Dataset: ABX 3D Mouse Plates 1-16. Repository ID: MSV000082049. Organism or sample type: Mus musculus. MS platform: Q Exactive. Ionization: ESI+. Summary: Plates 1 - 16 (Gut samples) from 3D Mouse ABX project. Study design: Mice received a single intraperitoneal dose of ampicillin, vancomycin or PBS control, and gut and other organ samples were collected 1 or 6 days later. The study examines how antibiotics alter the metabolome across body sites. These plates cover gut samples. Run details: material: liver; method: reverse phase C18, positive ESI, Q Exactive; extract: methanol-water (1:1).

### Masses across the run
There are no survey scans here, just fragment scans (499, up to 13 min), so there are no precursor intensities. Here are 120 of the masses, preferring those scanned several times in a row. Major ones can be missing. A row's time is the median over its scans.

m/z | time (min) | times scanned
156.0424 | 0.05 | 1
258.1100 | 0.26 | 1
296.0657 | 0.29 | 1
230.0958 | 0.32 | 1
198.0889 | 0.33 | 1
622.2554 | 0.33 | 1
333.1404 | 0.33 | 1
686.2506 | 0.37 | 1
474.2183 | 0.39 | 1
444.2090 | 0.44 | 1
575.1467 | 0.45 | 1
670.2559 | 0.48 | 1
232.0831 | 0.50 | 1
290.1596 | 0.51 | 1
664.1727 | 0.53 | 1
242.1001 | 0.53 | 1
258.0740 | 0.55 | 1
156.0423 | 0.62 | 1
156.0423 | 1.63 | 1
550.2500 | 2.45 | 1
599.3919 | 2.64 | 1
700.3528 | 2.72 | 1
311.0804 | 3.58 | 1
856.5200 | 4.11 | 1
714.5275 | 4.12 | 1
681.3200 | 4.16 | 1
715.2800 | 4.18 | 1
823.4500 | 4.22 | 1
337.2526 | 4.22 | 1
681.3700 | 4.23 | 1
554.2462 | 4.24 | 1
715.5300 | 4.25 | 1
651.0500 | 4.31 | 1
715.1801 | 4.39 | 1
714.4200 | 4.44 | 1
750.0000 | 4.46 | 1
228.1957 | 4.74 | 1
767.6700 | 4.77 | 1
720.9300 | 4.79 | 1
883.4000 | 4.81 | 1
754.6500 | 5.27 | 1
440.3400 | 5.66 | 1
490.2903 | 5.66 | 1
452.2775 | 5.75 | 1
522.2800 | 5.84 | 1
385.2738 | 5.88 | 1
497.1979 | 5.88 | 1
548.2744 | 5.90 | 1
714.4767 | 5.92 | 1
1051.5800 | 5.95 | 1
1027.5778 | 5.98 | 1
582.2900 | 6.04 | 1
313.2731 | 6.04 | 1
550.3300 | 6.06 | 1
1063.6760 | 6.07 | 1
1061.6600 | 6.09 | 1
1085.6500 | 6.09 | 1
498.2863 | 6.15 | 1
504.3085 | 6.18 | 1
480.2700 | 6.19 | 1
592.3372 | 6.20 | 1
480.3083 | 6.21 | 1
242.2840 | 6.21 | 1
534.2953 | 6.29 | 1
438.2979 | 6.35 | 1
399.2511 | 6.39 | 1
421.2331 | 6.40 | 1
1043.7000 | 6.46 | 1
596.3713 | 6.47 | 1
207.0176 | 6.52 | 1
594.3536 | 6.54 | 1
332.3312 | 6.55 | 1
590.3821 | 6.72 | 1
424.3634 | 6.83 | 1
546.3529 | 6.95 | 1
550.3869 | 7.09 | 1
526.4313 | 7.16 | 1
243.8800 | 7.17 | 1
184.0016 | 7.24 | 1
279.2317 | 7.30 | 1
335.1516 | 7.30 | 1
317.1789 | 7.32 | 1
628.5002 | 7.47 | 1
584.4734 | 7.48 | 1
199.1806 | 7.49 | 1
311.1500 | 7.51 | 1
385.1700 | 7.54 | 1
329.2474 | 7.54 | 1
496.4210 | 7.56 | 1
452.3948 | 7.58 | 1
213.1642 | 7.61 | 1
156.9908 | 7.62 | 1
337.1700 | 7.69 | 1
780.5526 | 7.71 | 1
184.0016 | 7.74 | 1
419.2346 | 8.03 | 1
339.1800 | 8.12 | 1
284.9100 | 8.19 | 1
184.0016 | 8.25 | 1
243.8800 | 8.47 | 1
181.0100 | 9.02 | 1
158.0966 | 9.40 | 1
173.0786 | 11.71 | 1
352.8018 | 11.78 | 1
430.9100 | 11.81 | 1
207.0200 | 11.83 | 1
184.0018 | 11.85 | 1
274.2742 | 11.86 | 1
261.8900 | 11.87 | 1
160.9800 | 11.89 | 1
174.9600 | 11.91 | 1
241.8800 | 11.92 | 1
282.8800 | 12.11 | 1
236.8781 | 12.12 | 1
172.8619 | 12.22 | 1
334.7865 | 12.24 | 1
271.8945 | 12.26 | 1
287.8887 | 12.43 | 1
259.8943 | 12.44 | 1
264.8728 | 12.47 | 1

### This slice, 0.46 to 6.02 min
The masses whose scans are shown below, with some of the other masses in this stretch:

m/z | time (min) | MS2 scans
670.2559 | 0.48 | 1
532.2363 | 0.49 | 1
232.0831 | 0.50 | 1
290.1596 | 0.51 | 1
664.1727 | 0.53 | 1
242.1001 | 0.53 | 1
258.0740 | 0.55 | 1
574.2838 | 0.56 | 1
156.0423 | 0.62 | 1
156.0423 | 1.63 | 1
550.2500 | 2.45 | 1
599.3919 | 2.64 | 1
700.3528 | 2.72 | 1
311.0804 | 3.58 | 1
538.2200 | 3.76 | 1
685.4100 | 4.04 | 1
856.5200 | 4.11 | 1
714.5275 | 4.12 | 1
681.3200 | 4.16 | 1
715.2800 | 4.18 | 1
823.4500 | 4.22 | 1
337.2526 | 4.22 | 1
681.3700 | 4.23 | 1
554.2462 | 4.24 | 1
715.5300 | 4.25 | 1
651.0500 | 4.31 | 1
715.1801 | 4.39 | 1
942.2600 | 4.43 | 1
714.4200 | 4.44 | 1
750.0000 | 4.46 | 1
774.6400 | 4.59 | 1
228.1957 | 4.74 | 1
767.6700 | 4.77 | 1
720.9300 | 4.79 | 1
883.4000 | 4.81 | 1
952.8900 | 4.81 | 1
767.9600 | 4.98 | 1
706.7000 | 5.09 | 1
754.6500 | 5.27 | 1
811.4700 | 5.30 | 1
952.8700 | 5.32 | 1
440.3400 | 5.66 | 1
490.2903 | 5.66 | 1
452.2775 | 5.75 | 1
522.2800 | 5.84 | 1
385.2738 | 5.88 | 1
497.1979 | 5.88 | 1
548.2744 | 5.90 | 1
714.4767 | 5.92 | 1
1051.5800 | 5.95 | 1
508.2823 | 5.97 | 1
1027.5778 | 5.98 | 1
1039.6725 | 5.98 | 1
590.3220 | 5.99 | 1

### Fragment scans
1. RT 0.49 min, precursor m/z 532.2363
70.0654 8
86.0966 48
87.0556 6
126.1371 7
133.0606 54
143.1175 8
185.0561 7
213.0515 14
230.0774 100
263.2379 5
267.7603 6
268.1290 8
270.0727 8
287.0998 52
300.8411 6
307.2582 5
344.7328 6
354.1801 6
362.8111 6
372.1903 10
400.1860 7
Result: Ion C20H34N7O10+, likely [M+H]+ of C20H33N7O10; structure open. Class: Polypeptides.
Peak assignments:
70.0654 C4H8N+
86.0966 C5H12N+
87.0556 C3H7N2O+
133.0606 C4H9N2O3+
143.1175 C7H15N2O+
185.0561 C7H9N2O4+
230.0774 C8H12N3O5+
268.1290 C12H18N3O4+
287.0998 C10H15N4O6+

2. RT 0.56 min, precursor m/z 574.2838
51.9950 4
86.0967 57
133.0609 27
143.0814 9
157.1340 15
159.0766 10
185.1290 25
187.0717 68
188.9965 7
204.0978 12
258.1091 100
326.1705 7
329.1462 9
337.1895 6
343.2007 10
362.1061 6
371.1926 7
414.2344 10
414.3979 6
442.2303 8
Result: Ion C23H40N7O10+, likely [M+H]+ of C23H39N7O10; structure open. Class: Carboxylic acids and derivatives.
Peak assignments:
86.0967 C5H12N+
133.0609 C4H9N2O3+
143.0814 C6H11N2O2+
157.1340 C8H17N2O+
159.0766 C6H11N2O3+
185.1290 C9H17N2O2+
187.0717 C7H11N2O4+
204.0978 C7H14N3O4+
326.1705 C15H24N3O5+
329.1462 C13H21N4O6+
362.1061 C10H16N7O8+
442.2303 C19H32N5O7+

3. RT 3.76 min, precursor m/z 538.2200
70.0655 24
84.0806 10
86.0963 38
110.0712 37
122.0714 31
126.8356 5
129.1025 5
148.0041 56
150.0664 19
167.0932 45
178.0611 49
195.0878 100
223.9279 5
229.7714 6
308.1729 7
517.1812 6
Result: Small ions: 129.1025 C6H13N2O+, 122.0714 C6H8N3+, 110.0712 C5H8N3+, 86.0963 C5H12N+, 84.0806 C5H10N+, 70.0655 C4H8N+. Often a marker: 110.0712 (histidine immonium), 86.0963 (leucine or isoleucine immonium), 70.0655 (proline immonium); isomers are possible.

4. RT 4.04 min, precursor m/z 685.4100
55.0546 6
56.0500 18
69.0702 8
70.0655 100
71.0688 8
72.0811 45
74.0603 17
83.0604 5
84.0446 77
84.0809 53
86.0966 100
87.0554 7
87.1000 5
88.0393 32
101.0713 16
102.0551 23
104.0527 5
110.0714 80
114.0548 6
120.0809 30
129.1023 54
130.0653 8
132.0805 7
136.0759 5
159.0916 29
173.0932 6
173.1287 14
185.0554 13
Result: Small ions: 173.1287 C8H17N2O2+, 159.0916 C10H11N2+, 136.0759 C8H10NO+, 132.0805 C9H10N+, 130.0653 C9H8N+, 129.1023 C6H13N2O+, 120.0809 C8H10N+, 114.0548 C5H8NO2+, 110.0714 C5H8N3+, 102.0551 C4H8NO2+, 101.0713 C4H9N2O+, 88.0393 C3H6NO2+, 87.0554 C3H7N2O+, 86.0966 C5H12N+, 84.0809 C5H10N+, 84.0446 C4H6NO+, 74.0603 C3H8NO+, 72.0811 C4H10N+, 70.0655 C4H8N+, 69.0702 C5H9+, 56.0500 C3H6N+, 55.0546 C4H7+. Often a marker: 159.0916 (tryptophan immonium), 120.0809 (phenylalanine immonium), 110.0714 (histidine immonium); isomers are possible.

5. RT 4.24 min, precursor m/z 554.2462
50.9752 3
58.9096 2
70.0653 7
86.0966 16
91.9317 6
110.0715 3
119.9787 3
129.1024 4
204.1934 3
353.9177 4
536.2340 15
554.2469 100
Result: C26H33FN9O2S+ fits the precursor's mass; [M+H]+ of C26H32FN9O2S. Structure not assigned.
Peak assignments:
70.0653 C4H8N+
86.0966 C5H12N+
110.0715 C5H8N3+
129.1024 C6H13N2O+
204.1934 C7H22N7+
536.2340 C26H31FN9OS+ (loss of H2O)
554.2469 precursor

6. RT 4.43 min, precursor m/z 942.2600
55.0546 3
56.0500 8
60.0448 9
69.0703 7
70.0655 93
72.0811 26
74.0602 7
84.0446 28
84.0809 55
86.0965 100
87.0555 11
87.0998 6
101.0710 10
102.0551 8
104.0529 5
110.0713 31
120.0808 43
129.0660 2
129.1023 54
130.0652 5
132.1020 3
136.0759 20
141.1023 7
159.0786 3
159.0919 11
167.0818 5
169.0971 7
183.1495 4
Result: Small ions: 169.0971 C8H13N2O2+, 159.0919 C10H11N2+, 141.1023 C7H13N2O+, 136.0759 C8H10NO+, 130.0652 C9H8N+, 129.1023 C6H13N2O+, 120.0808 C8H10N+, 110.0713 C5H8N3+, 102.0551 C4H8NO2+, 101.0710 C4H9N2O+, 87.0555 C3H7N2O+, 86.0965 C5H12N+, 84.0809 C5H10N+, 84.0446 C4H6NO+, 74.0602 C3H8NO+, 72.0811 C4H10N+, 70.0655 C4H8N+, 69.0703 C5H9+, 60.0448 C2H6NO+, 56.0500 C3H6N+. Often a marker: 136.0759 (tyrosine immonium), 120.0808 (phenylalanine immonium), 110.0713 (histidine immonium); isomers are possible.

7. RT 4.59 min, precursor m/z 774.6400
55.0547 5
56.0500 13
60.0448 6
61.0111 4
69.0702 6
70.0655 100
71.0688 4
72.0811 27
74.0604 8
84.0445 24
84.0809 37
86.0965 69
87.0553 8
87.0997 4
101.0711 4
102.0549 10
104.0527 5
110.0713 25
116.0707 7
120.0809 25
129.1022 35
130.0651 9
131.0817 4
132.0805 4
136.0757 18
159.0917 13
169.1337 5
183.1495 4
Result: Small ions: 169.1337 C9H17N2O+, 159.0917 C10H11N2+, 136.0757 C8H10NO+, 130.0651 C9H8N+, 129.1022 C6H13N2O+, 120.0809 C8H10N+, 116.0707 C5H10NO2+, 110.0713 C5H8N3+, 102.0549 C4H8NO2+, 87.0553 C3H7N2O+, 86.0965 C5H12N+, 84.0809 C5H10N+, 84.0445 C4H6NO+, 74.0604 C3H8NO+, 72.0811 C4H10N+, 70.0655 C4H8N+, 69.0702 C5H9+, 60.0448 C2H6NO+, 56.0500 C3H6N+, 55.0547 C4H7+. Often a marker: 136.0757 (tyrosine immonium), 120.0809 (phenylalanine immonium), 110.0713 (histidine immonium); isomers are possible.

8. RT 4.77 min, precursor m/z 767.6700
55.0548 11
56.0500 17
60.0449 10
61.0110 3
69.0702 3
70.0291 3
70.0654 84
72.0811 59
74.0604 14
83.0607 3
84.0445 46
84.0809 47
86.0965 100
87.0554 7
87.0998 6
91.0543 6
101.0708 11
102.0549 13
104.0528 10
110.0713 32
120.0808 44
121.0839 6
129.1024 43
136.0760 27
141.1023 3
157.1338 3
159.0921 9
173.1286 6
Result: Small ions: 173.1286 C8H17N2O2+, 159.0921 C10H11N2+, 136.0760 C8H10NO+, 129.1024 C6H13N2O+, 120.0808 C8H10N+, 110.0713 C5H8N3+, 102.0549 C4H8NO2+, 101.0708 C4H9N2O+, 91.0543 C7H7+, 87.0554 C3H7N2O+, 86.0965 C5H12N+, 84.0809 C5H10N+, 84.0445 C4H6NO+, 74.0604 C3H8NO+, 72.0811 C4H10N+, 70.0654 C4H8N+, 60.0449 C2H6NO+, 56.0500 C3H6N+, 55.0548 C4H7+. Often a marker: 136.0760 (tyrosine immonium), 120.0808 (phenylalanine immonium), 110.0713 (histidine immonium); isomers are possible.

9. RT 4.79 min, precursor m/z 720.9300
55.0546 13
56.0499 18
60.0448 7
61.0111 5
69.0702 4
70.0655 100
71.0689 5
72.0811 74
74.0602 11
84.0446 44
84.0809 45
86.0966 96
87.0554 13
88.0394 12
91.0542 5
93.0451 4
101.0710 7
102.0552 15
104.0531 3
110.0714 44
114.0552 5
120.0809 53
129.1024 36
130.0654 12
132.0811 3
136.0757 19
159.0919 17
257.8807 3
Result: Small ions: 159.0919 C10H11N2+, 136.0757 C8H10NO+, 130.0654 C9H8N+, 129.1024 C6H13N2O+, 120.0809 C8H10N+, 114.0552 C5H8NO2+, 110.0714 C5H8N3+, 102.0552 C4H8NO2+, 101.0710 C4H9N2O+, 91.0542 C7H7+, 88.0394 C3H6NO2+, 87.0554 C3H7N2O+, 86.0966 C5H12N+, 84.0809 C5H10N+, 84.0446 C4H6NO+, 74.0602 C3H8NO+, 72.0811 C4H10N+, 70.0655 C4H8N+, 60.0448 C2H6NO+, 56.0499 C3H6N+, 55.0546 C4H7+. Often a marker: 159.0919 (tryptophan immonium), 136.0757 (tyrosine immonium), 120.0809 (phenylalanine immonium); isomers are possible.

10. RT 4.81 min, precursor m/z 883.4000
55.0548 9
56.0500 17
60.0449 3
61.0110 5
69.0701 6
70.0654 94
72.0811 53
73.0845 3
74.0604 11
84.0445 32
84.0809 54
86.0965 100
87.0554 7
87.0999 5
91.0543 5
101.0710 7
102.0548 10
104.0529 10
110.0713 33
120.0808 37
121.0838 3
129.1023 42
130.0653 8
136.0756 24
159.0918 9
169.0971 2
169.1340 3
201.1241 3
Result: Small ions: 159.0918 C10H11N2+, 136.0756 C8H10NO+, 130.0653 C9H8N+, 129.1023 C6H13N2O+, 120.0808 C8H10N+, 110.0713 C5H8N3+, 102.0548 C4H8NO2+, 101.0710 C4H9N2O+, 91.0543 C7H7+, 87.0554 C3H7N2O+, 86.0965 C5H12N+, 84.0809 C5H10N+, 84.0445 C4H6NO+, 74.0604 C3H8NO+, 72.0811 C4H10N+, 70.0654 C4H8N+, 69.0701 C5H9+, 56.0500 C3H6N+, 55.0548 C4H7+. Often a marker: 136.0756 (tyrosine immonium), 120.0808 (phenylalanine immonium), 110.0713 (histidine immonium); isomers are possible.

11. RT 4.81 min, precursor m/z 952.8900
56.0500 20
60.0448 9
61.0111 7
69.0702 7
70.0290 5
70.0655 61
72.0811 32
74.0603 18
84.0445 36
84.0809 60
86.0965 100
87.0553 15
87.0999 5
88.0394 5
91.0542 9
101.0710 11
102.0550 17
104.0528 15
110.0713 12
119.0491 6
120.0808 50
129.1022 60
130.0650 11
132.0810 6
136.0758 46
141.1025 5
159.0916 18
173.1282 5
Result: Small ions: 159.0916 C10H11N2+, 141.1025 C7H13N2O+, 136.0758 C8H10NO+, 132.0810 C9H10N+, 130.0650 C9H8N+, 129.1022 C6H13N2O+, 120.0808 C8H10N+, 110.0713 C5H8N3+, 102.0550 C4H8NO2+, 101.0710 C4H9N2O+, 91.0542 C7H7+, 87.0553 C3H7N2O+, 86.0965 C5H12N+, 84.0809 C5H10N+, 84.0445 C4H6NO+, 74.0603 C3H8NO+, 72.0811 C4H10N+, 70.0655 C4H8N+, 69.0702 C5H9+, 60.0448 C2H6NO+, 56.0500 C3H6N+. Often a marker: 159.0916 (tryptophan immonium), 136.0758 (tyrosine immonium), 120.0808 (phenylalanine immonium); isomers are possible.

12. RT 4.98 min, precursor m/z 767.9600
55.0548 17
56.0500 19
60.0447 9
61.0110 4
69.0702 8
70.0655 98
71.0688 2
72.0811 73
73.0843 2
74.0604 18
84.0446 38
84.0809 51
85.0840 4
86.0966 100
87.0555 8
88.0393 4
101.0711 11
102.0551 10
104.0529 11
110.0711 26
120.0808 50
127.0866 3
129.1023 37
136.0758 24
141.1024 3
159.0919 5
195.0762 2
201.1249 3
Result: Small ions: 136.0758 C8H10NO+, 129.1023 C6H13N2O+, 120.0808 C8H10N+, 110.0711 C5H8N3+, 102.0551 C4H8NO2+, 101.0711 C4H9N2O+, 87.0555 C3H7N2O+, 86.0966 C5H12N+, 84.0809 C5H10N+, 84.0446 C4H6NO+, 74.0604 C3H8NO+, 72.0811 C4H10N+, 70.0655 C4H8N+, 69.0702 C5H9+, 60.0447 C2H6NO+, 56.0500 C3H6N+, 55.0548 C4H7+. Often a marker: 136.0758 (tyrosine immonium), 120.0808 (phenylalanine immonium), 110.0711 (histidine immonium); isomers are possible.

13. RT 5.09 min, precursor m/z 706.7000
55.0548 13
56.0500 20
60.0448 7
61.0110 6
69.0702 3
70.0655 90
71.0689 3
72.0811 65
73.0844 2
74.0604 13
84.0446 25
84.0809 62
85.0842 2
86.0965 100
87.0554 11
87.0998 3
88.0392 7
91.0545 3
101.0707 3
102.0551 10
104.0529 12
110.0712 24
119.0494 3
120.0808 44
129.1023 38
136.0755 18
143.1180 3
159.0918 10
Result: Small ions: 159.0918 C10H11N2+, 129.1023 C6H13N2O+, 120.0808 C8H10N+, 110.0712 C5H8N3+, 102.0551 C4H8NO2+, 88.0392 C3H6NO2+, 87.0554 C3H7N2O+, 86.0965 C5H12N+, 84.0809 C5H10N+, 84.0446 C4H6NO+, 74.0604 C3H8NO+, 72.0811 C4H10N+, 70.0655 C4H8N+, 60.0448 C2H6NO+, 56.0500 C3H6N+, 55.0548 C4H7+. Often a marker: 120.0808 (phenylalanine immonium), 110.0712 (histidine immonium), 86.0965 (leucine or isoleucine immonium); isomers are possible.

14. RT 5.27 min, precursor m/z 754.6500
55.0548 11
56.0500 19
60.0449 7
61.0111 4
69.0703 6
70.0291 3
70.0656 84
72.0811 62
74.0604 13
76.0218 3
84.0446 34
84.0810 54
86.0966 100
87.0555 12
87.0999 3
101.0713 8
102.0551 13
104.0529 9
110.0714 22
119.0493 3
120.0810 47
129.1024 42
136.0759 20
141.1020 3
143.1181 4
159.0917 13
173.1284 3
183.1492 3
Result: Small ions: 159.0917 C10H11N2+, 136.0759 C8H10NO+, 129.1024 C6H13N2O+, 120.0810 C8H10N+, 110.0714 C5H8N3+, 102.0551 C4H8NO2+, 101.0713 C4H9N2O+, 87.0555 C3H7N2O+, 86.0966 C5H12N+, 84.0810 C5H10N+, 84.0446 C4H6NO+, 74.0604 C3H8NO+, 72.0811 C4H10N+, 70.0656 C4H8N+, 69.0703 C5H9+, 60.0449 C2H6NO+, 56.0500 C3H6N+, 55.0548 C4H7+. Often a marker: 136.0759 (tyrosine immonium), 120.0810 (phenylalanine immonium), 110.0714 (histidine immonium); isomers are possible.

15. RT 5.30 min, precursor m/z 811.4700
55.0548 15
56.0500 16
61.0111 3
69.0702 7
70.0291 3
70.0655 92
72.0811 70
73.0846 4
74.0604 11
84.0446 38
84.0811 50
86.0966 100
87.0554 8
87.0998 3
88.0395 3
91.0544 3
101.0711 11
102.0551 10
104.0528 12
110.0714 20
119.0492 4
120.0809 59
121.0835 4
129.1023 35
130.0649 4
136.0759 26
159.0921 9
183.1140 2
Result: Small ions: 159.0921 C10H11N2+, 136.0759 C8H10NO+, 129.1023 C6H13N2O+, 120.0809 C8H10N+, 110.0714 C5H8N3+, 102.0551 C4H8NO2+, 101.0711 C4H9N2O+, 87.0554 C3H7N2O+, 86.0966 C5H12N+, 84.0811 C5H10N+, 84.0446 C4H6NO+, 74.0604 C3H8NO+, 72.0811 C4H10N+, 70.0655 C4H8N+, 69.0702 C5H9+, 56.0500 C3H6N+, 55.0548 C4H7+. Often a marker: 136.0759 (tyrosine immonium), 120.0809 (phenylalanine immonium), 110.0714 (histidine immonium); isomers are possible.

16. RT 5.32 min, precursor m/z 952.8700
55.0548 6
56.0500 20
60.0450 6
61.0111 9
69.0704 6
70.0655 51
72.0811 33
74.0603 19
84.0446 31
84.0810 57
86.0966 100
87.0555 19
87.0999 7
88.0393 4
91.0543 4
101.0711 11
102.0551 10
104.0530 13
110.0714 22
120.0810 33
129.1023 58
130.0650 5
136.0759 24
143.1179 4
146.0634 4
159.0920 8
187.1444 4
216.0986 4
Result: Small ions: 159.0920 C10H11N2+, 136.0759 C8H10NO+, 130.0650 C9H8N+, 129.1023 C6H13N2O+, 120.0810 C8H10N+, 110.0714 C5H8N3+, 102.0551 C4H8NO2+, 101.0711 C4H9N2O+, 87.0555 C3H7N2O+, 86.0966 C5H12N+, 84.0810 C5H10N+, 84.0446 C4H6NO+, 74.0603 C3H8NO+, 72.0811 C4H10N+, 70.0655 C4H8N+, 69.0704 C5H9+, 60.0450 C2H6NO+, 56.0500 C3H6N+, 55.0548 C4H7+. Often a marker: 136.0759 (tyrosine immonium), 120.0810 (phenylalanine immonium), 110.0714 (histidine immonium); isomers are possible.

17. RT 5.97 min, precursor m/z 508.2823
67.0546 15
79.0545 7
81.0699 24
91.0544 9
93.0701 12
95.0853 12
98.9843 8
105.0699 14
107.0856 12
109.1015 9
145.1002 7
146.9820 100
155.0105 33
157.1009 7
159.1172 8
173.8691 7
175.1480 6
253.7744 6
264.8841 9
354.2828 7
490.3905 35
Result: Composition C27H43NO6P+; not identified further. Another ion of the same compound would help confirm this. Much of the strong signal is not assigned to this ion.

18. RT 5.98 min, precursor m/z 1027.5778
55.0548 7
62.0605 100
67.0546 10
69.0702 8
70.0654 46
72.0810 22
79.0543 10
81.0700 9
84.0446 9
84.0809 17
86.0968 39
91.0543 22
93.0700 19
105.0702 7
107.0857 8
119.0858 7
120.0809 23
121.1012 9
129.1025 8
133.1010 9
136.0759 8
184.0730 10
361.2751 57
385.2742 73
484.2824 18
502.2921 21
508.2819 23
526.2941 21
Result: Small ions: 136.0759 C8H10NO+, 133.1010 C10H13+, 129.1025 C6H13N2O+, 121.1012 C9H13+, 120.0809 C8H10N+, 119.0858 C9H11+, 107.0857 C8H11+, 105.0702 C8H9+, 93.0700 C7H9+, 91.0543 C7H7+, 86.0968 C5H12N+, 84.0809 C5H10N+, 84.0446 C4H6NO+, 81.0700 C6H9+, 79.0543 C6H7+, 72.0810 C4H10N+, 70.0654 C4H8N+, 69.0702 C5H9+, 67.0546 C5H7+, 62.0605 C2H8NO+, 55.0548 C4H7+. Often a marker: 120.0809 (phenylalanine immonium), 91.0543 (benzyl or tropylium), 84.0809 (lysine or pipecolate immonium); isomers are possible.

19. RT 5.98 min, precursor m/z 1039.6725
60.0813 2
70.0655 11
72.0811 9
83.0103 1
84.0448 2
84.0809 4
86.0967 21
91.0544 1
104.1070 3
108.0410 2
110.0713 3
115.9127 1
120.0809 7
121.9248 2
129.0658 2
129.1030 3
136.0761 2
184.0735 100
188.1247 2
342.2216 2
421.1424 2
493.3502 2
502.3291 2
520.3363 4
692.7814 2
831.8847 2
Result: Ion formula probably C52H101N2O14P2+.
Peak assignments:
70.0655 C4H8N+
72.0811 C4H10N+
86.0967 C5H12N+
120.0809 C8H10N+
184.0735 C5H15NO4P+

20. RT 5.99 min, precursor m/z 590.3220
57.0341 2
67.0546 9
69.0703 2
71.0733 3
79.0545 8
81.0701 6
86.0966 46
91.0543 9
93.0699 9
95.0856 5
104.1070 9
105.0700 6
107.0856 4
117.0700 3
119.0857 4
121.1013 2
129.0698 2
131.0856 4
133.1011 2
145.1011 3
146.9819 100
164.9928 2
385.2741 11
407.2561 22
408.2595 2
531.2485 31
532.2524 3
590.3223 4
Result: A weak lead: LPC 22:6, C30H50NO7P, [M+Na]+.
Peak assignments:
67.0546 C5H7+
79.0545 C6H7+
81.0701 C6H9+
86.0966 C5H12N+
91.0543 C7H7+
93.0699 C7H9+
95.0856 C7H11+
104.1070 C5H14NO+
105.0700 C8H9+
107.0856 C8H11+
119.0857 C9H11+
131.0856 C10H11+
146.9819 C2H5NaO4P+
385.2741 C25H37O3+
531.2485 C27H41NaO7P+ (loss of C3H9N)
590.3223 precursor

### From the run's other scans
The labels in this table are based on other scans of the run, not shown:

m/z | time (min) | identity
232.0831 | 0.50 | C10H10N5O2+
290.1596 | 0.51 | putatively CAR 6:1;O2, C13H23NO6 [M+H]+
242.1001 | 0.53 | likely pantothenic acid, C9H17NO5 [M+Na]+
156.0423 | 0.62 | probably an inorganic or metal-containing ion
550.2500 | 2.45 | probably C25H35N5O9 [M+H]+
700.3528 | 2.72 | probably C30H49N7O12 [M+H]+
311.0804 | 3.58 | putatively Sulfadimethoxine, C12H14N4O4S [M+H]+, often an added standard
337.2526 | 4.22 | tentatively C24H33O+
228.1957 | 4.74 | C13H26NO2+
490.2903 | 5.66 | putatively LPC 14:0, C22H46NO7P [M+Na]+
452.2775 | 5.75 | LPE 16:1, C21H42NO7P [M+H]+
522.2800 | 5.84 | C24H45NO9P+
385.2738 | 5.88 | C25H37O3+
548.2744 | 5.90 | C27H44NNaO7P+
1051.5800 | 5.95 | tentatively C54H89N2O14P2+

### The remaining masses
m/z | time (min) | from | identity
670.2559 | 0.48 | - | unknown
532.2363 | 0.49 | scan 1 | probably C20H33N7O10 [M+H]+
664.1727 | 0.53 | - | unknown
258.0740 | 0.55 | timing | probably [M+K]+ of the molecule that gives 242.1001 (likely pantothenic acid)
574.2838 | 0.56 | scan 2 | probably C23H39N7O10 [M+H]+
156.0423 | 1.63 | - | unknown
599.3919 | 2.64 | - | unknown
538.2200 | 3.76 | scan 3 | unknown
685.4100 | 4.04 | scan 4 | unknown
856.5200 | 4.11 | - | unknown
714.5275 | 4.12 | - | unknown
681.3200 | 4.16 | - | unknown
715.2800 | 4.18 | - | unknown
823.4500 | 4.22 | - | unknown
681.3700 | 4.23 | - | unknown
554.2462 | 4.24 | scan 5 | probably C26H32FN9O2S [M+H]+
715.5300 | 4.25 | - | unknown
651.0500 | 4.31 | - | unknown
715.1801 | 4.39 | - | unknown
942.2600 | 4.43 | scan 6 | unknown
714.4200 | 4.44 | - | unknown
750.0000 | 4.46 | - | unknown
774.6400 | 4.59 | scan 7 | unknown
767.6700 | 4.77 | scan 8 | unknown
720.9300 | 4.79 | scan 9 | unknown
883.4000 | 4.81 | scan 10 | unknown
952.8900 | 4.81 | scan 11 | unknown
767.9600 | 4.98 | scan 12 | unknown
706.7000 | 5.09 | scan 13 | unknown
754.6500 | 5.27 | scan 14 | unknown
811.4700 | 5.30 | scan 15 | unknown
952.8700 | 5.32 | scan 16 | unknown
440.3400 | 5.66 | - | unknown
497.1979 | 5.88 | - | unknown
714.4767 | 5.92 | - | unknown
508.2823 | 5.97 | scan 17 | probably C27H43NO6P+ (the spectrum may be mixed)
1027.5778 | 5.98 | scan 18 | unknown
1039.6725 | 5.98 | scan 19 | tentatively C52H101N2O14P2+
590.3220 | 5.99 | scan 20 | tentatively LPC 22:6, C30H50NO7P [M+Na]+

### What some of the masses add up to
- At 0.53 min, 2 masses probably come from one molecule, likely pantothenic acid (C9H17NO5): 242.1001 [M+Na]+ and 258.0740 [M+K]+.